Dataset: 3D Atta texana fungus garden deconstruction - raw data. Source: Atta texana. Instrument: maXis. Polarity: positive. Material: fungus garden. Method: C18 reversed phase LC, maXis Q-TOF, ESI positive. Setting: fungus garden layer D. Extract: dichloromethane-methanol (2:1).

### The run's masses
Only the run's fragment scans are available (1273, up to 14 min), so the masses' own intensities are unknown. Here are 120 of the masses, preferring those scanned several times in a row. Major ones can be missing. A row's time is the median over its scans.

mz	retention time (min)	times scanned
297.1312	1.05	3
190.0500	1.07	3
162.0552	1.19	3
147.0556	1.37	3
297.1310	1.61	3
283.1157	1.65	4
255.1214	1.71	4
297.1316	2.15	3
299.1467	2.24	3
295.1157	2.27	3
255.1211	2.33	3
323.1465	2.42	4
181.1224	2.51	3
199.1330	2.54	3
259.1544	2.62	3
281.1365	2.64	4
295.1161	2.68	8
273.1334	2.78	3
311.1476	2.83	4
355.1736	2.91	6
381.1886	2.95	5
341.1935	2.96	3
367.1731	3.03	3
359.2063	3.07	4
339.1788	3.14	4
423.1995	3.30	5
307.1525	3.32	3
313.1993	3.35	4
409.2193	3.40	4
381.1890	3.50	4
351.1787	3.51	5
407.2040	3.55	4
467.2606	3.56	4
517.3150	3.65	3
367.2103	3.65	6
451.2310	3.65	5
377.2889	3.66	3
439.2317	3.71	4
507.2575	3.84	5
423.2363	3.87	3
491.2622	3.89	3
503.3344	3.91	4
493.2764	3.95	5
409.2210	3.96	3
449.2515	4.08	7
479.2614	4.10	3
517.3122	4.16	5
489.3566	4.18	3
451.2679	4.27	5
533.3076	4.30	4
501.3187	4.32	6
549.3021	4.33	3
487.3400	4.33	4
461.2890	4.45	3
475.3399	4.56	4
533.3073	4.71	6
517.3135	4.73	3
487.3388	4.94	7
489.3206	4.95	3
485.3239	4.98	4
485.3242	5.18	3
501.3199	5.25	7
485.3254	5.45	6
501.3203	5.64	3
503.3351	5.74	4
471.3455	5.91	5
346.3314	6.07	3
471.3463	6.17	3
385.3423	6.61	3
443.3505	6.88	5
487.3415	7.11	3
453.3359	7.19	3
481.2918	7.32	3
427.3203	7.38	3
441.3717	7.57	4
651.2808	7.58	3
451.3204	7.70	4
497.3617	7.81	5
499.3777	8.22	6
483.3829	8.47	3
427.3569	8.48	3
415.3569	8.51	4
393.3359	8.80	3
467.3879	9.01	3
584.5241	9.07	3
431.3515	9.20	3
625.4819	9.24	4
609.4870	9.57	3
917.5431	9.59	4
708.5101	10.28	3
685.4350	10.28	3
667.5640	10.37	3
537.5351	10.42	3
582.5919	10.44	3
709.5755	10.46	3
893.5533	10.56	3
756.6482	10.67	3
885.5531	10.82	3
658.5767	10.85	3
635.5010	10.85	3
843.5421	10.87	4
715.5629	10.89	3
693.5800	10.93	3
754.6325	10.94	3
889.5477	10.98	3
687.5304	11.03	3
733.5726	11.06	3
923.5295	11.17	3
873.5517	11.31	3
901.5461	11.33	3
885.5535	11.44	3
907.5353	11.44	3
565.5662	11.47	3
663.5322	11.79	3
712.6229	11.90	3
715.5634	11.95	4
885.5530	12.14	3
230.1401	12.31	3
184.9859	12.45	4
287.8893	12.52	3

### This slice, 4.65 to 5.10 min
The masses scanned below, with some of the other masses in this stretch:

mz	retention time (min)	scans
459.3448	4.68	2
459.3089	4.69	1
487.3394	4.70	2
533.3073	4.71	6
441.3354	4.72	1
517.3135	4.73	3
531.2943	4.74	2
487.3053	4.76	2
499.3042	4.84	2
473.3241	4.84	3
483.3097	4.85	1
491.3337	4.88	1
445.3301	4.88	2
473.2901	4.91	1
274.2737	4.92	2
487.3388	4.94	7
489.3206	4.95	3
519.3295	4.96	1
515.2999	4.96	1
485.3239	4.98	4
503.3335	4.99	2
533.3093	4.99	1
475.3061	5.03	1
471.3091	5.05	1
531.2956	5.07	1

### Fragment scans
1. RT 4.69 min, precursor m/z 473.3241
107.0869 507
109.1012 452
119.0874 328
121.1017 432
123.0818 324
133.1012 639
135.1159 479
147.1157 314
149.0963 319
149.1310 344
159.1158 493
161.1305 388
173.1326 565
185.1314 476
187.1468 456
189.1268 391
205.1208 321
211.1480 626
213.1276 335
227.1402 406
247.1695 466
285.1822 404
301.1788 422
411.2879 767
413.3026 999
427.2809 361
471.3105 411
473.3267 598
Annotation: Ion formula probably C29H45O5+.
Candidates for C29H44O5 [M+H]+, with the chance of each:
Hecogenin acetate, CC(=O)OC1CCC2(C)C(CCC3C2CC(=O)C2(C)C3CC3OC4(CCC(C)CO4)C(C)C32)C1 (0.14)
CC(=O)OC1CCC2(C)C(CCC3C2CCC2(C)C3CC3OC4(CC(C)CO4)C(=O)C(C)C32)C1 (0.03)
not listed (0.83)
Annotated peaks:
473.3267 precursor
413.3026 C27H41O3+ (loss of C2H4O2)
411.2879 C27H39O3+ (loss of C2H6O2)
301.1788 C19H25O3+ (loss of C10H20O2)
247.1695 C16H23O2+
213.1276 C15H17O+
211.1480 C16H19+
189.1268 C13H17O+
185.1314 C14H17+
173.1326 C13H17+
159.1158 C12H15+
149.0963 C10H13O+
109.1012 C8H13+

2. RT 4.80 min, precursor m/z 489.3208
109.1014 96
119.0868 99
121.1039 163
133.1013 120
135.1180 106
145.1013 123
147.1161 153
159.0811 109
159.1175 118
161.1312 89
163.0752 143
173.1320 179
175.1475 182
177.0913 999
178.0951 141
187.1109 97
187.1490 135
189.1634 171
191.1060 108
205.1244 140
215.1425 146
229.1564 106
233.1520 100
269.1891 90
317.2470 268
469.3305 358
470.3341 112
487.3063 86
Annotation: Ion formula probably C29H45O6+. This scan alone may not settle the call.
Candidates for C29H44O6 [M+H]+, with the chance of each:
CC(=O)OC1CC(=O)OC(C)(C)C2CCC3(C)C(CCC4C(C5(C)CCC(=O)O5)CCC43C)C12C (0.13)
not listed (0.87)
Annotated peaks:
317.2470 C21H33O2+ (loss of C8H12O4)
269.1891 C19H25O+
215.1425 C15H19O+
191.1060 C12H15O2+
189.1634 C14H21+
187.1109 C13H15O+
177.0913 C11H13O2+
175.1475 C13H19+
173.1320 C13H17+
163.0752 C10H11O2+
159.1175 C12H15+
159.0811 C11H11O+
109.1014 C8H13+

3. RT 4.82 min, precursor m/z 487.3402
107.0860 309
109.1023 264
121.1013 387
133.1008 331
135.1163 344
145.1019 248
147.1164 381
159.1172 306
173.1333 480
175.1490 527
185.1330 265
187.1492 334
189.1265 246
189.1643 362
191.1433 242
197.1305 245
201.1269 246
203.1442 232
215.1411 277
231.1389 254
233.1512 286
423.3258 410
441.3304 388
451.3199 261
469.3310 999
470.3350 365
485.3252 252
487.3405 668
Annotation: The ion is C30H47O5+.
Annotated peaks:
487.3405 precursor
469.3310 C30H45O4+ (loss of H2O)
451.3199 C30H43O3+ (loss of 2 H2O)
423.3258 C29H43O2+ (loss of CH2O2 + H2O)
231.1389 C15H19O2+
201.1269 C14H17O+
191.1433 C13H19O+
189.1643 C14H21+
189.1265 C13H17O+
185.1330 C14H17+
173.1333 C13H17+
159.1172 C12H15+
107.0860 C8H11+

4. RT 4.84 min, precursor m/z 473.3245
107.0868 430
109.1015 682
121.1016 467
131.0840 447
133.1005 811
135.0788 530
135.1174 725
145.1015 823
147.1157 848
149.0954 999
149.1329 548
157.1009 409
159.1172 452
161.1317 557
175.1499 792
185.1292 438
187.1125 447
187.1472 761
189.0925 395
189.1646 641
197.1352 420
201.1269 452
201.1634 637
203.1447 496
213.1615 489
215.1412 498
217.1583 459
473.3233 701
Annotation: The ion is C29H45O5+.
Annotated peaks:
473.3233 precursor
217.1583 C15H21O+
201.1634 C15H21+
201.1269 C14H17O+
187.1472 C14H19+
187.1125 C13H15O+
161.1317 C12H17+
159.1172 C12H15+
157.1009 C12H13+
149.1329 C11H17+
149.0954 C10H13O+
109.1015 C8H13+

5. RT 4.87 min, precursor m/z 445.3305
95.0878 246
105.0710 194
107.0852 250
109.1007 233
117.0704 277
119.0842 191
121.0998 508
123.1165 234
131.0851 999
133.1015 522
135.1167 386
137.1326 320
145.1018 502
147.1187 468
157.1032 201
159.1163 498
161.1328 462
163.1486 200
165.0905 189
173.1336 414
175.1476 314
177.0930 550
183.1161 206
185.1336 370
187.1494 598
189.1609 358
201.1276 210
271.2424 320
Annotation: [M+H]+ of C28H44O4; probably CCC=CCC=CCC=CCC=CCC=CCCCC(=O)OC(CCCCC)CC(=O)O or a near isomer.
Candidates for C28H44O4 [M+H]+, with the chance of each:
CCC=CCC=CCC=CCC=CCC=CCCCC(=O)OC(CCCCC)CC(=O)O (0.14)
CCC=CCC=CCC=CCC=CCC=CCCCCCC(=O)OC(CCC)CC(=O)O (0.13)
not listed (0.73)
Annotated peaks:
271.2424 C20H31+ (loss of C8H14O4)
201.1276 C14H17O+
183.1161 C14H15+
175.1476 C13H19+
165.0905 C10H13O2+
163.1486 C12H19+
161.1328 C12H17+
159.1163 C12H15+
137.1326 C10H17+
131.0851 C10H11+
123.1165 C9H15+
117.0704 C9H9+
109.1007 C8H13+
107.0852 C8H11+

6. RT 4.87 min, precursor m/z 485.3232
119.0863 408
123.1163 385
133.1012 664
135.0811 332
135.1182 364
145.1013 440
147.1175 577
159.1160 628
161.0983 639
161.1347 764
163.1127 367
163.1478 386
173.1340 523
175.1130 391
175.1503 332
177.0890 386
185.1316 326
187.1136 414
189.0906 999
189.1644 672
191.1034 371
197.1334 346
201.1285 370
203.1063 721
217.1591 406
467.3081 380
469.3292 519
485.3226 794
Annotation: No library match. No formula scored well. By mass alone: 163.1478 C12H19+, 159.1160 C12H15+, 135.0811 C9H11O+, 123.1163 C9H15+, 119.0863 C9H11+.

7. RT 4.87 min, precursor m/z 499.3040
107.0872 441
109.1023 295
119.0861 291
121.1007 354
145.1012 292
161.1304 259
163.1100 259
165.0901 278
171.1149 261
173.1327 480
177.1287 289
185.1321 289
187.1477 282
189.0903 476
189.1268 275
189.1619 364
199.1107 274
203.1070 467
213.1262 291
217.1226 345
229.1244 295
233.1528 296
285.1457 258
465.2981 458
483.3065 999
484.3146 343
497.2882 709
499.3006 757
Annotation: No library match. No formula scored well. By mass alone: 173.1327 C13H17+, 119.0861 C9H11+.

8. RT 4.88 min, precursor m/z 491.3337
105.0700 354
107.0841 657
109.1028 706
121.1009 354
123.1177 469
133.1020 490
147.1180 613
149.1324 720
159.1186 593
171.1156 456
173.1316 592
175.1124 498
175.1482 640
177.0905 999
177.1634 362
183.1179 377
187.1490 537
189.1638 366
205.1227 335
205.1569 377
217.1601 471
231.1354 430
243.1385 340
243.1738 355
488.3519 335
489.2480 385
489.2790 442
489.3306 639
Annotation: Ion formula probably C29H47O6+. This scan alone may not settle the call.

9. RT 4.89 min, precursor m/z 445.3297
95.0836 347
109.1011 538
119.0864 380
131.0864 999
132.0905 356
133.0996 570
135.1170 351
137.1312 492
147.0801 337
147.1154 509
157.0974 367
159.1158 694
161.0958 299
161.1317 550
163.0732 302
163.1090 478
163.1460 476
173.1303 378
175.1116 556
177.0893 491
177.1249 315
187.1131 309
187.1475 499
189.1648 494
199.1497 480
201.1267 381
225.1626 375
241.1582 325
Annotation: The ion is C28H45O4+. This scan alone may not settle the call.

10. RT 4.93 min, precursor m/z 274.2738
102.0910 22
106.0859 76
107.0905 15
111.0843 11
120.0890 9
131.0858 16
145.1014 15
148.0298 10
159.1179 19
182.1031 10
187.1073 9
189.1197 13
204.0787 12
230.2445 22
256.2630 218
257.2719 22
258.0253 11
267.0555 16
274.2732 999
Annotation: The ion is C16H36NO2+.
Candidates, with the chance of each:
Palmitic acid, CCCCCCCCCCCCCCCC(=O)O as [M+NH4]+ (0.23)
Lauryldiethanolamine, CCCCCCCCCCCCN(CCO)CCO as [M+H]+ (0.05)
not listed (0.72)
Annotated peaks:
274.2732 precursor
256.2630 C16H34NO+ (loss of H2O)
106.0859 C4H12NO2+ (loss of C12H24)
102.0910 C5H12NO+ (loss of C11H24O)

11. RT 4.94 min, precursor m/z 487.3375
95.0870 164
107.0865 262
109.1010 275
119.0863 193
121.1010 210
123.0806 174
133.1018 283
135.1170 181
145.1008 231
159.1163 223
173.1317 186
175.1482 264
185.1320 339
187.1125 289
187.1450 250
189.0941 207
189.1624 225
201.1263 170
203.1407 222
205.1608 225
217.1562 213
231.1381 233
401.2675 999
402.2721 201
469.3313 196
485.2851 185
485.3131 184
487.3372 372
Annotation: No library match. No formula scored well. By mass alone: 173.1317 C13H17+, 159.1163 C12H15+, 123.0806 C8H11O+, 109.1010 C8H13+.

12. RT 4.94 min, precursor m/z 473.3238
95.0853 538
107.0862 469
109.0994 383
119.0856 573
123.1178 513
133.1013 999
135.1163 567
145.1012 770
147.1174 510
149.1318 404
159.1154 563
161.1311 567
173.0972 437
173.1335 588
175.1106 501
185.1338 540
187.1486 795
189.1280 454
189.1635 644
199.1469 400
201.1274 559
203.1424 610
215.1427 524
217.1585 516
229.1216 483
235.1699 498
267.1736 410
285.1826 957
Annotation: The ion is C29H45O5+. This scan alone may not settle the call.
Annotated peaks:
267.1736 C19H23O+
235.1699 C15H23O2+
229.1216 C15H17O2+
217.1585 C15H21O+
215.1427 C15H19O+
203.1424 C14H19O+
201.1274 C14H17O+
199.1469 C15H19+
189.1635 C14H21+
189.1280 C13H17O+
187.1486 C14H19+
149.1318 C11H17+
119.0856 C9H11+
107.0862 C8H11+
95.0853 C7H11+

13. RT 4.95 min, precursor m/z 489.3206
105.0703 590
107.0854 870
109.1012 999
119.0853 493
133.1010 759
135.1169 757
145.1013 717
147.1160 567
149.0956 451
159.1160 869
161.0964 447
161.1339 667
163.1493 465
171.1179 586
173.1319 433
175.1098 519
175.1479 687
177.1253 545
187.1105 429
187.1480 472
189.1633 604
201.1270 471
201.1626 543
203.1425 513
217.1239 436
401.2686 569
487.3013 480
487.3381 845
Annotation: Ion formula probably C29H45O6+.
Annotated peaks:
401.2686 C25H37O4+ (loss of C4H8O2)
203.1425 C14H19O+
201.1626 C15H21+
201.1270 C14H17O+
189.1633 C14H21+
187.1480 C14H19+
175.1479 C13H19+
173.1319 C13H17+
161.0964 C11H13O+
159.1160 C12H15+
149.0956 C10H13O+
119.0853 C9H11+
109.1012 C8H13+
107.0854 C8H11+
105.0703 C8H9+

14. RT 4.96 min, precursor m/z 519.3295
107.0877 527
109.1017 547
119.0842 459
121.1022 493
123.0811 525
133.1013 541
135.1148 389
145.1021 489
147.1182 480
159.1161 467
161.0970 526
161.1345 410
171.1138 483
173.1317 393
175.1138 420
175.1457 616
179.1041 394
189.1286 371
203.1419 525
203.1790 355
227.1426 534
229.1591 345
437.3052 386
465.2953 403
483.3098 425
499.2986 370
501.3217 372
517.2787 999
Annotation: Ion formula probably C30H47O7+.

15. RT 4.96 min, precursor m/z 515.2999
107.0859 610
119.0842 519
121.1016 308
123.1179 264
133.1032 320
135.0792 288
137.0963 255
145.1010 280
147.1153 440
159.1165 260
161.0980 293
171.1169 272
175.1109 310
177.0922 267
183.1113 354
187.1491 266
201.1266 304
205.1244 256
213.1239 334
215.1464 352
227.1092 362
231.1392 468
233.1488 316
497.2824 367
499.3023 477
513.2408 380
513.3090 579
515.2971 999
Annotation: The ion is C30H43O7+.

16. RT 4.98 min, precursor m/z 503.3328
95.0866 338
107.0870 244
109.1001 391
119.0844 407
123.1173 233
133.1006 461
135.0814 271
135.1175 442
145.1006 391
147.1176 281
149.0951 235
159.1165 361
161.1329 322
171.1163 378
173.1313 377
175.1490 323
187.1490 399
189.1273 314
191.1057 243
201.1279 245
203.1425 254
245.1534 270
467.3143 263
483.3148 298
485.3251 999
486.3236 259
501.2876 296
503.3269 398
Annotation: Ion formula probably C28H48NaO6+.
Annotated peaks:
485.3251 C28H46NaO5+ (loss of H2O)
245.1534 C16H21O2+
203.1425 C14H19O+
201.1279 C14H17O+
191.1057 C12H15O2+
189.1273 C13H17O+
171.1163 C13H15+
161.1329 C12H17+
159.1165 C12H15+
149.0951 C10H13O+
123.1173 C9H15+
109.1001 C8H13+

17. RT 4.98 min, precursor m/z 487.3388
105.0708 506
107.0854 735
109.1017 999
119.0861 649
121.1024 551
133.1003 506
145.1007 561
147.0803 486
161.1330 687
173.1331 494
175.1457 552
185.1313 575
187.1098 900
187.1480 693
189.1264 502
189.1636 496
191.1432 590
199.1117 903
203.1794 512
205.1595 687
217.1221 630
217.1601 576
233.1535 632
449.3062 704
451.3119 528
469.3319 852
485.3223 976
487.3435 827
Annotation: C30H47O5+; most likely C30H46O5 as [M+H]+. No structure assigned. Likely class: Prenol lipids. This scan alone may not settle the call.
Annotated peaks:
487.3435 precursor
469.3319 C30H45O4+ (loss of H2O)
233.1535 C15H21O2+
217.1221 C14H17O2+
205.1595 C14H21O+
203.1794 C15H23+
199.1117 C14H15O+
191.1432 C13H19O+
189.1636 C14H21+
189.1264 C13H17O+
187.1480 C14H19+
173.1331 C13H17+
161.1330 C12H17+
147.0803 C10H11O+
119.0861 C9H11+
109.1017 C8H13+
107.0854 C8H11+

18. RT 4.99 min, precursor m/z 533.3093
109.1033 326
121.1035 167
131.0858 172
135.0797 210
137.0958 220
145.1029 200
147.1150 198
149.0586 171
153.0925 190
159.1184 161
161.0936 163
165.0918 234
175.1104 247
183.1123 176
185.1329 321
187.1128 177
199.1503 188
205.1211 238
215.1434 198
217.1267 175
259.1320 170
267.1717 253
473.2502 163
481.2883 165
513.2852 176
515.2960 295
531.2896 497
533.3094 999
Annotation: The ion is C30H45O8+.

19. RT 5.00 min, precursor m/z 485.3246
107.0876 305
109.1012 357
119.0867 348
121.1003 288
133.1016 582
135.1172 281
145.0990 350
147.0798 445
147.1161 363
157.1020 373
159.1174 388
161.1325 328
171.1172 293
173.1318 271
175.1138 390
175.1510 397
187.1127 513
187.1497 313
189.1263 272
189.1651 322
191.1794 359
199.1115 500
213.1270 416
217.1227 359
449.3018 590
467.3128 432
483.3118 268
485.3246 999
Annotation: The ion is C30H45O5+.
Annotated peaks:
485.3246 precursor
467.3128 C30H43O4+ (loss of H2O)
217.1227 C14H17O2+
213.1270 C15H17O+
199.1115 C14H15O+
191.1794 C14H23+
189.1263 C13H17O+
173.1318 C13H17+
171.1172 C13H15+
161.1325 C12H17+
159.1174 C12H15+
157.1020 C12H13+
147.0798 C10H11O+
109.1012 C8H13+

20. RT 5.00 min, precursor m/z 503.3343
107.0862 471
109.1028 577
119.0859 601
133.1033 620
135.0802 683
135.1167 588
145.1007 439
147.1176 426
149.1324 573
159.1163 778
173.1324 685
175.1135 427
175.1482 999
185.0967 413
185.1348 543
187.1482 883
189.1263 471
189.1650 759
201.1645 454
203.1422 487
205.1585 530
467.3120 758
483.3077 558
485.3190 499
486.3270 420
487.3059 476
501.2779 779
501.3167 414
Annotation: The ion is C30H47O6+.
Annotated peaks:
487.3059 C29H43O6+ (loss of CH4)
205.1585 C14H21O+
203.1422 C14H19O+
201.1645 C15H21+
189.1263 C13H17O+
187.1482 C14H19+
185.0967 C13H13O+
175.1482 C13H19+
173.1324 C13H17+
159.1163 C12H15+
149.1324 C11H17+
135.0802 C9H11O+
119.0859 C9H11+
107.0862 C8H11+

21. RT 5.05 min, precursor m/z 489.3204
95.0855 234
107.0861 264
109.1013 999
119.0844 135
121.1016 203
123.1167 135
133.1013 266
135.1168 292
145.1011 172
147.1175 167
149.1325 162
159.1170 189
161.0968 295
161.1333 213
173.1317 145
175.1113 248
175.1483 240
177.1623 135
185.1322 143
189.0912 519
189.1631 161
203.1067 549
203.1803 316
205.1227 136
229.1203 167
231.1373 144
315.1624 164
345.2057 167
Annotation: Ion formula probably C29H45O6+.
Candidates for C29H44O6 [M+H]+, with the chance of each:
CC1(C)CCC2(C(=O)O)CCC3=C(CCC4C3(C)CCC3C4(C)CC(O)C(O)C3(C)C(=O)O)C2C1 (0.19)
antcin K, C=C(CCC(C)C1CCC2C3=C(C(=O)CC21C)C1(C)CCC(O)C(C)(O)C1CC3O)C(C)C(=O)O (0.03)
not listed (0.78)
Annotated peaks:
345.2057 C21H29O4+ (loss of C8H16O2)
231.1373 C15H19O2+
205.1227 C13H17O2+
203.1803 C15H23+
203.1067 C13H15O2+
189.1631 C14H21+
189.0912 C12H13O2+
185.1322 C14H17+
175.1483 C13H19+
175.1113 C12H15O+
173.1317 C13H17+
161.1333 C12H17+
161.0968 C11H13O+
159.1170 C12H15+
149.1325 C11H17+
123.1167 C9H15+
109.1013 C8H13+
107.0861 C8H11+
95.0855 C7H11+

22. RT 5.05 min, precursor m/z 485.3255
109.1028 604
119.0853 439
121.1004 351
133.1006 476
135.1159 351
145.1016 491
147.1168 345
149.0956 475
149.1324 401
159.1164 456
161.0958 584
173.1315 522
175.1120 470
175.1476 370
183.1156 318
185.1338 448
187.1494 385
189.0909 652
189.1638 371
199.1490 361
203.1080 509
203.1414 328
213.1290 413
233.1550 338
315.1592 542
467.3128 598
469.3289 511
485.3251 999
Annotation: The ion is C30H45O5+.

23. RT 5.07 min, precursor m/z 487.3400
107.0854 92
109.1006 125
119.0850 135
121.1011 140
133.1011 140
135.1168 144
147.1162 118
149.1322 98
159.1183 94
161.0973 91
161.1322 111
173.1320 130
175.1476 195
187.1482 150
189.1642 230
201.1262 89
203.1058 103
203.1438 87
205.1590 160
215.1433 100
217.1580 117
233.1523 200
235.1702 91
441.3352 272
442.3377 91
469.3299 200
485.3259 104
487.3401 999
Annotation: C30H47O5+; most likely C30H46O5 as [M+H]+. No structure assigned. Likely class: Prenol lipids.
Annotated peaks:
487.3401 precursor
469.3299 C30H45O4+ (loss of H2O)
441.3352 C29H45O3+ (loss of CH2O2)
235.1702 C15H23O2+
233.1523 C15H21O2+
217.1580 C15H21O+
215.1433 C15H19O+
205.1590 C14H21O+
203.1438 C14H19O+
203.1058 C13H15O2+
201.1262 C14H17O+
189.1642 C14H21+
187.1482 C14H19+
175.1476 C13H19+
173.1320 C13H17+
161.1322 C12H17+
149.1322 C11H17+
119.0850 C9H11+
109.1006 C8H13+
107.0854 C8H11+

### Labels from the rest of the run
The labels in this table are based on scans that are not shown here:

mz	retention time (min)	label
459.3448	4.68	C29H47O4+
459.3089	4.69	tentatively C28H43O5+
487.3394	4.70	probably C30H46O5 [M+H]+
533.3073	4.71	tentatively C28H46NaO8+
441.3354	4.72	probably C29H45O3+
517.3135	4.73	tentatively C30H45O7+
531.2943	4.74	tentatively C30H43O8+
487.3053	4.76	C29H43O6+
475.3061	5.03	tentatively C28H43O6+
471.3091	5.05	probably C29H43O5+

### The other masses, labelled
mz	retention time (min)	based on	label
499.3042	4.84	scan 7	unknown
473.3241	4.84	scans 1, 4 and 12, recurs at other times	tentatively C29H45O5+ (perhaps background, or a peak's tail)
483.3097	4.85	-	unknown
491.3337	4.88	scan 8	tentatively C29H47O6+
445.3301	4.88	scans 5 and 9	likely CCC=CCC=CCC=CCC=CCC=CCCCC(=O)OC(CCCCC)CC(=O)O or an isomer, C28H44O4 [M+H]+
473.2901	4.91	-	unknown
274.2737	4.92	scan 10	C16H36NO2+
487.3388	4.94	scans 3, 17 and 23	probably C30H46O5 [M+H]+
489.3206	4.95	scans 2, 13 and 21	tentatively C29H45O6+
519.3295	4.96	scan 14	tentatively C30H47O7+
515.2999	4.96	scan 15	probably C30H43O7+
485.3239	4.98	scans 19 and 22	C30H45O5+
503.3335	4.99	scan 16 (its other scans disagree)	tentatively C28H48NaO6+
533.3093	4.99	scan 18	probably C30H45O8+
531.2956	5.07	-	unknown